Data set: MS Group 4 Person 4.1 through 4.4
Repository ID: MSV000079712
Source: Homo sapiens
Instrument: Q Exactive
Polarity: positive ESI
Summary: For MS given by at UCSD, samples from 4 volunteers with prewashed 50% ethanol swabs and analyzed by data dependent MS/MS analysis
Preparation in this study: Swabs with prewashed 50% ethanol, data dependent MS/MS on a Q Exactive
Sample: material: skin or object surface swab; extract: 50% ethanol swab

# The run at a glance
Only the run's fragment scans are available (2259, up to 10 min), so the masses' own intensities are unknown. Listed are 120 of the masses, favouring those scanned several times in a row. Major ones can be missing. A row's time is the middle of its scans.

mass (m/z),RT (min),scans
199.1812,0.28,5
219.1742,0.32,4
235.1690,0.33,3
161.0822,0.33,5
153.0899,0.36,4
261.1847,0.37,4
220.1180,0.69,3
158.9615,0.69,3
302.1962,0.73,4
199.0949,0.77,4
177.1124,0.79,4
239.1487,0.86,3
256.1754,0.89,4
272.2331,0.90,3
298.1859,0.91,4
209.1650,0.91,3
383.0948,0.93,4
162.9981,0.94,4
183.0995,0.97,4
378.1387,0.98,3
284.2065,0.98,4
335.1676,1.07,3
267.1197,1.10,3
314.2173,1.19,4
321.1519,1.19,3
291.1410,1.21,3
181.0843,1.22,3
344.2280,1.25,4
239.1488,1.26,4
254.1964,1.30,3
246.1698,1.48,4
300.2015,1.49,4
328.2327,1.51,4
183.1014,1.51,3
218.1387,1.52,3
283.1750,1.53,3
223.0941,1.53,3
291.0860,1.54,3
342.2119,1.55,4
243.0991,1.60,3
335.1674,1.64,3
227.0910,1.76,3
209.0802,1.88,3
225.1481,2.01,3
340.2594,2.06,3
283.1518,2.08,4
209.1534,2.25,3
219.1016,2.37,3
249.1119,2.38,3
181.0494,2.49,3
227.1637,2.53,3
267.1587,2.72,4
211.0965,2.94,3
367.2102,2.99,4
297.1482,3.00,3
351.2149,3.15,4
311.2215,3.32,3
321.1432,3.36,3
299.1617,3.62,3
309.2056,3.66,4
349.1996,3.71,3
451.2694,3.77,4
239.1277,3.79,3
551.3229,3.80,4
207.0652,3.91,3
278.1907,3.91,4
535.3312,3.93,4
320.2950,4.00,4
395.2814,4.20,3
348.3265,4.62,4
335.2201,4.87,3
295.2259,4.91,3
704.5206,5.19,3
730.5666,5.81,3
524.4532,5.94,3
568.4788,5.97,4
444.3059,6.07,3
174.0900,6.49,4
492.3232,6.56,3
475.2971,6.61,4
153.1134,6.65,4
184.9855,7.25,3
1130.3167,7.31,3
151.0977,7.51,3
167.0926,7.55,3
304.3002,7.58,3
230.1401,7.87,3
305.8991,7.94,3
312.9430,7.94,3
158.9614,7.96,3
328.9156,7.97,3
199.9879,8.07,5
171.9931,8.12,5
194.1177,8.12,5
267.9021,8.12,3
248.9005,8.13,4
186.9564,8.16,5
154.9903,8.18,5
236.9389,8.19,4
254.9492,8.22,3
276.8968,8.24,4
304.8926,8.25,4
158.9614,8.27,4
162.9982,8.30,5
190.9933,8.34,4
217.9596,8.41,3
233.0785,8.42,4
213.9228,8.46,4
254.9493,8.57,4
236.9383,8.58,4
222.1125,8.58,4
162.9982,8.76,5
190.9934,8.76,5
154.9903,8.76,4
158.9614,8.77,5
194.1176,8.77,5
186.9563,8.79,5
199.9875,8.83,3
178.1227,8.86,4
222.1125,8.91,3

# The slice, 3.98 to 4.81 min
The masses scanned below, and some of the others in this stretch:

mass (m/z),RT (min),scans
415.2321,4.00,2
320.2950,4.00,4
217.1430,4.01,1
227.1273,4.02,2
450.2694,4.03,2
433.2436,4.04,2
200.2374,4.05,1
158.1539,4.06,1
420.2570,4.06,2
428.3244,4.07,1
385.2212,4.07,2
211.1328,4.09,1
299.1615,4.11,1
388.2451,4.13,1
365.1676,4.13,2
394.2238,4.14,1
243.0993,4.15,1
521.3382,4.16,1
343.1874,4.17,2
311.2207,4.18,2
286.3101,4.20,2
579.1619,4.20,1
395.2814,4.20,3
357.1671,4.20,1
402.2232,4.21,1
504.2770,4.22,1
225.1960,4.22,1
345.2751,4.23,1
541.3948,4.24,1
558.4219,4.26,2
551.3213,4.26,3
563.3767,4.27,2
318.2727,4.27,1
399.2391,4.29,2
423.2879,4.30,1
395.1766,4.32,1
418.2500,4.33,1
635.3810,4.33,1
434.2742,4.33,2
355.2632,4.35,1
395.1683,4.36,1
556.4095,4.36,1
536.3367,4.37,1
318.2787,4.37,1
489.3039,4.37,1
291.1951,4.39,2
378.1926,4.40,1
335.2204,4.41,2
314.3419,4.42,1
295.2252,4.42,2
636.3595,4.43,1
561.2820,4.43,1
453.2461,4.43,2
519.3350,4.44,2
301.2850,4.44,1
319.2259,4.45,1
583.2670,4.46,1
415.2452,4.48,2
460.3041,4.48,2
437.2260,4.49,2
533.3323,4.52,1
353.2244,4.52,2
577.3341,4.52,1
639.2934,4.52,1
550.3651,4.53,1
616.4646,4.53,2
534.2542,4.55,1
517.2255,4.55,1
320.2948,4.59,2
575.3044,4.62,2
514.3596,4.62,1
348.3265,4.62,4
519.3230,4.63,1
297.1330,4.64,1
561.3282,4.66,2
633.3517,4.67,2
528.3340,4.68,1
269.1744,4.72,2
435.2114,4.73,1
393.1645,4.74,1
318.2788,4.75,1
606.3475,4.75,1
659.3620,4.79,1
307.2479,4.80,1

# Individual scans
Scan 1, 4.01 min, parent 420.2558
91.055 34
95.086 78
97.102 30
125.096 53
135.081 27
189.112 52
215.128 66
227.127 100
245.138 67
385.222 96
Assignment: Fragments with one fitting formula: 135.081 C9H11O+, 125.096 C8H13O+, 97.102 C7H13+, 95.086 C7H11+, 91.055 C7H7+. Possible markers: 91.055 (benzyl or tropylium). Formula: undetermined. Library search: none.

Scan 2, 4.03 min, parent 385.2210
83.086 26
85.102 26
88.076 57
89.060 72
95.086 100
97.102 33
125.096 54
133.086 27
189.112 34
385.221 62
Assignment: Tentative composition C20H33O7+. This ion alone may not settle the call. Confidence 0.58.
Fragment ions: m/z 385.221 C20H33O7+ precursor | m/z 189.112 C9H17O4+ | m/z 125.096 C8H13O+ | m/z 97.102 C7H13+ | m/z 95.086 C7H11+ | m/z 89.060 C4H9O2+ | m/z 85.102 C6H13+ | m/z 83.086 C6H11+

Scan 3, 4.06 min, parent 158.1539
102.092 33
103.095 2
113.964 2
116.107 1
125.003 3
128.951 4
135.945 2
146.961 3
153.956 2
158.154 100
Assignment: Likely formula C9H19NO ([M+H]+, ion C9H20NO+). Confidence 0.96.
Fragment ions: m/z 158.154 C9H20NO+ precursor | m/z 102.092 C5H12NO+ (C4H8 lost)

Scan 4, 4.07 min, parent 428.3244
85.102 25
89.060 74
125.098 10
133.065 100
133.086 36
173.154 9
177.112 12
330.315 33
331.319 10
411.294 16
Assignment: Fragments with one fitting formula: 89.060 C4H9O2+, 85.102 C6H13+. Possible markers: 89.060 (polyethylene glycol unit). Formula: undetermined. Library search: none.

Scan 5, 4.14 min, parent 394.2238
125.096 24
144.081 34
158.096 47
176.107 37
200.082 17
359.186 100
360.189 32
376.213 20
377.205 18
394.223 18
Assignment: Losses from the precursor: H2O to 376.213, H2O + NH3 to 359.186. Fragments with one fitting formula: 158.096 C11H12N+, 144.081 C10H10N+, 125.096 C8H13O+. Formula: undetermined. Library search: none.

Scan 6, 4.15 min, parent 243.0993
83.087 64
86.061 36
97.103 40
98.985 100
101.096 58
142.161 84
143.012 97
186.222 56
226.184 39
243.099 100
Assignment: Tentative composition C8H20O6P+. This spectrum alone may not be enough to confirm it.

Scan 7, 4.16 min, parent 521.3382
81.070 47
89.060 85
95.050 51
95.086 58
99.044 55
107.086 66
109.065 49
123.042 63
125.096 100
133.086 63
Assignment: Fragments with one fitting formula: 125.096 C8H13O+, 109.065 C7H9O+, 107.086 C8H11+, 99.044 C5H7O2+, 95.086 C7H11+, 95.050 C6H7O+, 89.060 C4H9O2+, 81.070 C6H9+. Possible markers: 89.060 (polyethylene glycol unit). Formula: undetermined. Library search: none.

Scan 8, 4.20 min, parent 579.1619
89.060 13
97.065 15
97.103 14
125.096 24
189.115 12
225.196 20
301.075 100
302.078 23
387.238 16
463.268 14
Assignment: The ion is C36H30NaO2P2+. This ion alone may not settle the call.

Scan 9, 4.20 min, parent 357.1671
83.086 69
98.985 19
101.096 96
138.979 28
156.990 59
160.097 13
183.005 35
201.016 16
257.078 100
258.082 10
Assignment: Likely formula C14H29O8P ([M+H]+, ion C14H30O8P+). Confidence 0.82.
Fragment ions: m/z 257.078 C8H18O7P+ | m/z 201.016 C4H10O7P+ | m/z 183.005 C4H8O6P+ | m/z 156.990 C2H6O6P+ | m/z 138.979 C2H4O5P+ | m/z 101.096 C6H13O+ | m/z 98.985 H4O4P+ | m/z 83.086 C6H11+

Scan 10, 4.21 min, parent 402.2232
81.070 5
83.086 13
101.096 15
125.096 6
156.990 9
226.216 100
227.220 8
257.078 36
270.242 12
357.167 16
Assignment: Losses from the precursor: C2H7N to 357.167. Fragments with one fitting formula: 125.096 C8H13O+, 101.096 C6H13O+, 83.086 C6H11+, 81.070 C6H9+. Formula: undetermined. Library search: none.

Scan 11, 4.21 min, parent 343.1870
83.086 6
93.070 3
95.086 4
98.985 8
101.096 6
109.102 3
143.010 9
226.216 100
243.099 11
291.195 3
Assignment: Tentative composition C14H32O7P+. This scan alone may not settle the call. Some main peaks are unassigned, so the spectrum may be mixed.

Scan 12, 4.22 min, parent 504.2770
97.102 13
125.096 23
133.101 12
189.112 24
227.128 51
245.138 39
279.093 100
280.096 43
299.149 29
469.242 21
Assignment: Losses from the precursor: H2O + NH3 to 469.242. Fragments with one fitting formula: 125.096 C8H13O+, 97.102 C7H13+. Formula: undetermined. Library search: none.

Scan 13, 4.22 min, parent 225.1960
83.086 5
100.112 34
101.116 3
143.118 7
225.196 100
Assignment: [M+H]+ of C13H24N2O: Dicyclohexylurea, O=C(NC1CCCCC1)NC1CCCCC1. Confidence 0.98. Likely class: Organic carbonic acids and derivatives.
Chance of each structure for C13H24N2O [M+H]+: Dicyclohexylurea, O=C(NC1CCCCC1)NC1CCCCC1: 98% | not listed: 2%
Fragment ions: m/z 225.196 C13H25N2O+ precursor | m/z 143.118 C7H15N2O+ (*NC(=O)NC1CCCCC1) | m/z 100.112 C6H14N+ (*NC1CCCCC1) | m/z 83.086 C6H11+ (*C1CCCCC1)

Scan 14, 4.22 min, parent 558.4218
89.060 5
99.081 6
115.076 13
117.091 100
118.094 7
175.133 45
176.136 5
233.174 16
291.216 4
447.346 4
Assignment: [M+NH4]+ of C27H56O10; best candidate, uncertain: PPG (9), CC(O)COC(C)COC(C)COC(C)COC(C)COC(C)COC(C)COC(C)COC(C)CO. Confidence 0.65. Likely class: Organooxygen compounds.
Chance of each structure for C27H56O10 [M+NH4]+: PPG (9), CC(O)COC(C)COC(C)COC(C)COC(C)COC(C)COC(C)COC(C)COC(C)CO: 65% | not listed: 35%
Fragment ions: m/z 291.216 C15H31O5+ | m/z 233.174 C12H25O4+ | m/z 175.133 C9H19O3+ | m/z 117.091 C6H13O2+ | m/z 115.076 C6H11O2+ | m/z 99.081 C6H11O+ | m/z 89.060 C4H9O2+

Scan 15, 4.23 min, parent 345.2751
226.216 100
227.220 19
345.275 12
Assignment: [M+H]+ of C18H36N2O4; a weak lead is CCCCCCCCCCCC(=O)NCCN(CCO)CC(=O)O or something close to it. Confidence 0.64. Likely class: Carboxylic acids and derivatives.
Fragment ions: m/z 345.275 C18H37N2O4+ precursor | m/z 226.216 C14H28NO+

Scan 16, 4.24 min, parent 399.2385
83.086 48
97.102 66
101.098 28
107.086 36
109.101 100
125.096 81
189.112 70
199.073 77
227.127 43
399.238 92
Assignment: Likely formula C21H34O7 ([M+H]+, ion C21H35O7+). Confidence 0.70.
Fragment ions: m/z 399.238 C21H35O7+ precursor | m/z 227.127 C12H19O4+ | m/z 189.112 C9H17O4+ | m/z 125.096 C8H13O+ | m/z 109.101 C8H13+ | m/z 107.086 C8H11+ | m/z 97.102 C7H13+ | m/z 83.086 C6H11+

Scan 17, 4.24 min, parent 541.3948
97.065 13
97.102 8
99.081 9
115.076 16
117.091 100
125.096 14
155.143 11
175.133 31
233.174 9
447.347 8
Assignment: Elutes with scan 14, and together they fit one molecule, C27H56O10, as [M+NH4]+ there and [M+H]+ here. [M+H]+ of C27H56O10; a weak lead is PPG (9), CC(O)COC(C)COC(C)COC(C)COC(C)COC(C)COC(C)COC(C)COC(C)CO or something close to it. Confidence 0.67.
Chance of each structure for C27H56O10 [M+H]+: PPG (9), CC(O)COC(C)COC(C)COC(C)COC(C)COC(C)COC(C)COC(C)COC(C)CO: 33% | not listed: 67%
Fragment ions: m/z 233.174 C12H25O4+ | m/z 175.133 C9H19O3+ | m/z 155.143 C10H19O+ | m/z 125.096 C8H13O+ | m/z 117.091 C6H13O2+ | m/z 115.076 C6H11O2+ | m/z 99.081 C6H11O+ | m/z 97.102 C7H13+ | m/z 97.065 C6H9O+

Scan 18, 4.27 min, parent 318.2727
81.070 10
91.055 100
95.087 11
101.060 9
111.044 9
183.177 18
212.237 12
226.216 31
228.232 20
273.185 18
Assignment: Fragments with one fitting formula: 111.044 C6H7O2+, 101.060 C5H9O2+, 91.055 C7H7+, 81.070 C6H9+. Possible markers: 91.055 (benzyl or tropylium). Formula: undetermined. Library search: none.

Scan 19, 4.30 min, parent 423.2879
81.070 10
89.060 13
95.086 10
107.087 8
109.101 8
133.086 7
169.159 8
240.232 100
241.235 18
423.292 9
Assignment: Tentative composition C28H39O3+. This spectrum alone may not be enough to confirm it. Some main peaks are unassigned, so the spectrum may be mixed.

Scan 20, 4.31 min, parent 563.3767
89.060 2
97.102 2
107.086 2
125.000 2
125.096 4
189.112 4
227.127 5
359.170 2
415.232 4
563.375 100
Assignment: Elutes with scan 14, and together they fit one molecule, C27H56O10, as [M+NH4]+ there and [M+Na]+ here. [M+Na]+ of C27H56O10, probably PPG (9), CC(O)COC(C)COC(C)COC(C)COC(C)COC(C)COC(C)COC(C)COC(C)CO. This ion alone may not settle the call. Confidence 0.77.
Fragment ions: m/z 563.375 C27H56NaO10+ precursor | m/z 227.127 C12H19O4+ | m/z 189.112 C9H17O4+ | m/z 125.096 C8H13O+ | m/z 107.086 C8H11+ | m/z 97.102 C7H13+ | m/z 89.060 C4H9O2+ (*COC(C)CO)

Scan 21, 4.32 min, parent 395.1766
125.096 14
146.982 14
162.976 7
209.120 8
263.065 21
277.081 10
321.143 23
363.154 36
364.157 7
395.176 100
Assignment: Fragments with one fitting formula: 125.096 C8H13O+. Formula: undetermined. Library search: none.

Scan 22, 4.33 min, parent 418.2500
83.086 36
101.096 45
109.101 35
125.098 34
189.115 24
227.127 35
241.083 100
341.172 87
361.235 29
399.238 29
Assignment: Fragments with one fitting formula: 109.101 C8H13+, 101.096 C6H13O+, 83.086 C6H11+. Formula: undetermined. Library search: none.

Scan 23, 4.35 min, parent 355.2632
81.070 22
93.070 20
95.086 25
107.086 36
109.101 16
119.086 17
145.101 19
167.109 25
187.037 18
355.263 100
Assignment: The ion is C24H35O2+. Confidence 1.00.
Chance of each structure for C24H38O4 [M+H-2H2O]+: Apocholic acid, CC(CCC(=O)O)C1CCC2=C3CCC4CC(O)CCC4(C)C3CC(O)C21C: 7% | 7alpha-hydroxy-3-oxo-5beta-cholan-24-oate, CC(CCC(=O)O)C1CCC2C3C(O)CC4CC(=O)CCC4(C)C3CCC12C: 4% | not listed: 89%
Fragment ions: m/z 355.263 C24H35O2+ precursor | m/z 145.101 C11H13+ | m/z 119.086 C9H11+ | m/z 109.101 C8H13+ | m/z 107.086 C8H11+ | m/z 95.086 C7H11+ | m/z 93.070 C7H9+ | m/z 81.070 C6H9+

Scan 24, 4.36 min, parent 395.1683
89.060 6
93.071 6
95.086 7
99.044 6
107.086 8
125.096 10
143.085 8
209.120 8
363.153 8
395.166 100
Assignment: Tentative composition C18H28NaO8+. This ion alone may not settle the call.

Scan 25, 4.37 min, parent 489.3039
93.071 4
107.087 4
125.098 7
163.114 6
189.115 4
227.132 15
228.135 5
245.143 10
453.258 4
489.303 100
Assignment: Formula: undetermined. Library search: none.

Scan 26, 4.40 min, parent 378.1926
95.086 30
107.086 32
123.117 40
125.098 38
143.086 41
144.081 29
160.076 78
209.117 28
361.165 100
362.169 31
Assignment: Fragments with one fitting formula: 144.081 C10H10N+, 143.086 C11H11+, 123.117 C9H15+, 107.086 C8H11+, 95.086 C7H11+. Tentative formulas, best first: C20H28NO6+ 0.20. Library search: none.

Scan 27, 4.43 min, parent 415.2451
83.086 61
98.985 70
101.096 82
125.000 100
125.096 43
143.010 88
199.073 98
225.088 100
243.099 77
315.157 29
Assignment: [M+H]+ of C18H39O8P; probably bis(2-butoxyethyl) 2-(3-hydroxybutoxy)ethyl phosphate, CCCCOCCOP(=O)(OCCOCCCC)OCCOCCC(C)O or a near isomer. Confidence 0.78. Likely class: Organic phosphoric acids and derivatives.
Chance of each structure for C18H39O8P [M+H]+: bis(2-butoxyethyl) 2-(3-hydroxybutoxy)ethyl phosphate, CCCCOCCOP(=O)(OCCOCCCC)OCCOCCC(C)O: 18% | bis(2-butoxyethyl) 2-(4-hydroxybutoxy)ethyl phosphate, CCCCOCCOP(=O)(OCCOCCCC)OCCOCCCCO: 11% | not listed: 71%
Fragment ions: m/z 315.157 C12H28O7P+ | m/z 243.099 C8H20O6P+ | m/z 225.088 C8H18O5P+ | m/z 199.073 C6H16O5P+ | m/z 143.010 C2H8O5P+ | m/z 125.096 C8H13O+ | m/z 125.000 C2H6O4P+ | m/z 101.096 C6H13O+ | m/z 98.985 H4O4P+ | m/z 83.086 C6H11+

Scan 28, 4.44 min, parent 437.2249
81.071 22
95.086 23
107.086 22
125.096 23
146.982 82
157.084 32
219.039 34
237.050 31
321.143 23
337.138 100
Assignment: Elutes with scan 27, and together they fit one molecule, C18H39O8P, as [M+H]+ there and [M+Na]+ here. That would make the ion C18H39NaO8P+.
Chance of each structure for C18H39O8P [M+Na]+: bis(2-butoxyethyl) 2-(3-hydroxybutoxy)ethyl phosphate, CCCCOCCOP(=O)(OCCOCCCC)OCCOCCC(C)O: 6% | bis(2-butoxyethyl) 2-(4-hydroxybutoxy)ethyl phosphate, CCCCOCCOP(=O)(OCCOCCCC)OCCOCCCCO: 6% | not listed: 88%
Fragment ions: m/z 337.138 C12H27NaO7P+ | m/z 321.143 C12H27NaO6P+ | m/z 237.050 C6H15NaO6P+ | m/z 219.039 C6H13NaO5P+ | m/z 157.084 C6H14NaO3+ | m/z 146.982 C2H5NaO4P+ | m/z 125.096 C8H13O+ | m/z 107.086 C8H11+ | m/z 95.086 C7H11+ | m/z 81.071 C6H9+

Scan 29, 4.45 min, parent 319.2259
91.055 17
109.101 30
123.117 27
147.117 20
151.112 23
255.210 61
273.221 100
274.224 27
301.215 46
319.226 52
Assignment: The ion is C20H31O3+. Confidence 1.00. Likely class: Prenol lipids.
Fragment ions: m/z 319.226 C20H31O3+ precursor | m/z 301.215 C20H29O2+ (H2O lost) | m/z 273.221 C19H29O+ (CH2O2 lost) | m/z 255.210 C19H27+ (CH2O2 + H2O lost) | m/z 151.112 C10H15O+ | m/z 147.117 C11H15+ | m/z 123.117 C9H15+ | m/z 109.101 C8H13+ | m/z 91.055 C7H7+

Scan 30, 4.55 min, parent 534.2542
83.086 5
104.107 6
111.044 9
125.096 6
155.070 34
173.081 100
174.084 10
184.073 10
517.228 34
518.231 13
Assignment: The ion is C24H40NO12+. Confidence 0.93.
Fragment ions: m/z 517.228 C24H37O12+ (NH3 lost) | m/z 173.081 C8H13O4+ | m/z 155.070 C8H11O3+ | m/z 125.096 C8H13O+ | m/z 111.044 C6H7O2+ | m/z 83.086 C6H11+

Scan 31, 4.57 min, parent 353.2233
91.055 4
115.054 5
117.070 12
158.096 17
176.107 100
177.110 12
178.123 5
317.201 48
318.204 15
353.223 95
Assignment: Fragments with one fitting formula: 158.096 C11H12N+, 117.070 C9H9+. Formula: undetermined. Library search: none.

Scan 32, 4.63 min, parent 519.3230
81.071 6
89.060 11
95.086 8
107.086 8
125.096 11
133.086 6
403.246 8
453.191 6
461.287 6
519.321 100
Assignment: Fragments with one fitting formula: 125.096 C8H13O+, 107.086 C8H11+, 95.086 C7H11+, 89.060 C4H9O2+, 81.071 C6H9+. Possible markers: 89.060 (polyethylene glycol unit). Formula: undetermined. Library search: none.

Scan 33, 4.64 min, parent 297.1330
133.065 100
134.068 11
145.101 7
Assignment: Likely formula C15H20O6 ([M+H]+, ion C15H21O6+). Confidence 0.93.
Fragment ions: m/z 145.101 C11H13+ | m/z 133.065 C9H9O+

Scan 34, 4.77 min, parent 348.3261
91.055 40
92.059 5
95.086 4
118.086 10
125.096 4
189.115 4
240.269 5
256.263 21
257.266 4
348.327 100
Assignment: Likely formula C23H42NO ([M]+, ion C23H42NO+). Confidence 0.85. Likely class: Benzene and substituted derivatives.
Chance of each structure for C23H42NO [M]+: CCCCCCCCCCCCC(O)C[N+](C)(C)Cc1ccccc1 (in silico): 8% | CC(O)CCCCCCCCCCCC[N+](C)(C)Cc1ccccc1 (in silico): 3% | not listed: 89%
Fragment ions: m/z 348.327 C23H42NO+ precursor | m/z 256.263 C16H34NO+ (C7H8 lost) | m/z 240.269 C16H34N+ | m/z 125.096 C8H13O+ | m/z 95.086 C7H11+ | m/z 91.055 C7H7+

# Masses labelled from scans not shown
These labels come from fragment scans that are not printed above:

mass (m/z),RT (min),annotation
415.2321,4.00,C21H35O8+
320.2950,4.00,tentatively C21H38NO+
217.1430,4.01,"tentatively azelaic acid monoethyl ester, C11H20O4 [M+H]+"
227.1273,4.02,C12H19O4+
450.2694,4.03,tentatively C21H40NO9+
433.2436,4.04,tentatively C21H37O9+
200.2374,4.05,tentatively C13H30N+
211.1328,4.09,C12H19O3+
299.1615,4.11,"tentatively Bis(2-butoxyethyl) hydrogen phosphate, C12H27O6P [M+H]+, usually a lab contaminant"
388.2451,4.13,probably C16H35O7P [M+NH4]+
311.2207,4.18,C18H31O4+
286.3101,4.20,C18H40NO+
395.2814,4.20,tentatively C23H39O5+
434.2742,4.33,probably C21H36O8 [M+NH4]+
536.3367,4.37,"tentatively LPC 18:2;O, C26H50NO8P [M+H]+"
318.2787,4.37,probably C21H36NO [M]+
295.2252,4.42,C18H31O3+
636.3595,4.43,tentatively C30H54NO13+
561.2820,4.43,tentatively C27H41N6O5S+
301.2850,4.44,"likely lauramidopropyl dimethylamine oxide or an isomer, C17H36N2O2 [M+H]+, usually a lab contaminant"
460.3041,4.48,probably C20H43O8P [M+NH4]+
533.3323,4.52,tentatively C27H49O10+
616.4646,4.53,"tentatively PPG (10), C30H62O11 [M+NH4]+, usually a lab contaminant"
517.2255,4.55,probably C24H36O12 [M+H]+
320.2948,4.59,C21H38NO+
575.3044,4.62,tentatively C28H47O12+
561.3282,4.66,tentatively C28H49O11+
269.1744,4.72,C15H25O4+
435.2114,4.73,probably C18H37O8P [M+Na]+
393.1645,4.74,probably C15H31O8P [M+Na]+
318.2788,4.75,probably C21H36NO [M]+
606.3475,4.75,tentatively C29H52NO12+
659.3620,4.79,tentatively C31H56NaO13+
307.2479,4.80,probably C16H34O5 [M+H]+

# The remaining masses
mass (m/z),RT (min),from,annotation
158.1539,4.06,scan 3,probably C9H19NO [M+H]+
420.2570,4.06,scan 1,unknown
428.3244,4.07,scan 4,unknown
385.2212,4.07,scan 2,tentatively C20H33O7+
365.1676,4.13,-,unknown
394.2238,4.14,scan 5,unknown
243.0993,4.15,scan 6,tentatively C8H20O6P+
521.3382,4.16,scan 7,unknown
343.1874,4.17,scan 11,tentatively C14H32O7P+ (the spectrum may be mixed)
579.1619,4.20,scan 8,probably C36H30NaO2P2+
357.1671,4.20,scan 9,probably C14H29O8P [M+H]+
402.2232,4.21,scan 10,unknown
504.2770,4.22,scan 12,unknown
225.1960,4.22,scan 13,"Dicyclohexylurea, C13H24N2O [M+H]+, usually a lab contaminant"
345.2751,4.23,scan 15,"tentatively CCCCCCCCCCCC(=O)NCCN(CCO)CC(=O)O or an isomer, C18H36N2O4 [M+H]+, usually a lab contaminant"
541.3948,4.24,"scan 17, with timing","probably [M+H]+ of the molecule that gives 563.3767 (likely PPG (9)), usually a lab contaminant"
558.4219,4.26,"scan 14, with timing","probably [M+NH4]+ of the molecule that gives 563.3767 (likely PPG (9)), usually a lab contaminant"
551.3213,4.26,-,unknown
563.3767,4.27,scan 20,"likely PPG (9), C27H56O10 [M+Na]+, usually a lab contaminant"
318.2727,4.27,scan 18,unknown
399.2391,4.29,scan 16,probably C21H34O7 [M+H]+
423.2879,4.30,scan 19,tentatively C28H39O3+ (the spectrum may be mixed)
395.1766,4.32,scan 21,unknown
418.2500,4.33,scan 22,unknown
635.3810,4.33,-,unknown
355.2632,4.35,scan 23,C24H35O2+
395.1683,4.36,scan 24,tentatively C18H28NaO8+
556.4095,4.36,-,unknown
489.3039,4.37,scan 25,unknown
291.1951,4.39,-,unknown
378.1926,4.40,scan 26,unknown
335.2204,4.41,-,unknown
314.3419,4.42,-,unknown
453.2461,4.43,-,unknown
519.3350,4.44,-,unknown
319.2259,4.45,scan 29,C20H31O3+
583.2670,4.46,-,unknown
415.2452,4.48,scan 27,"likely bis(2-butoxyethyl) 2-(3-hydroxybutoxy)ethyl phosphate or an isomer, C18H39O8P [M+H]+, usually a lab contaminant"
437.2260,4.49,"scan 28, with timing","probably [M+Na]+ of the molecule that gives 415.2452 (C18H39O8P), usually a lab contaminant"
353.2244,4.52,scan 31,unknown
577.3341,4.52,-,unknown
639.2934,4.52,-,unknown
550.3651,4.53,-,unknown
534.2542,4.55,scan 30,C24H40NO12+
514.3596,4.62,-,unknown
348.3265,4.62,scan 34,probably C23H42NO [M]+
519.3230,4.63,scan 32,unknown
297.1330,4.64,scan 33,probably C15H20O6 [M+H]+
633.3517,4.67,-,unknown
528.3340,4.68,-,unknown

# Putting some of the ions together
- At 4.27 min, 3 masses probably come from one molecule, likely PPG (9) (C27H56O10), usually a lab contaminant: 563.3767 [M+Na]+, 541.3948 [M+H]+ and 558.4219 [M+NH4]+.
- At 4.48 min, 2 masses probably come from one molecule, likely bis(2-butoxyethyl) 2-(3-hydroxybutoxy)ethyl phosphate or an isomer (C18H39O8P), usually a lab contaminant: 415.2452 [M+H]+ and 437.2260 [M+Na]+.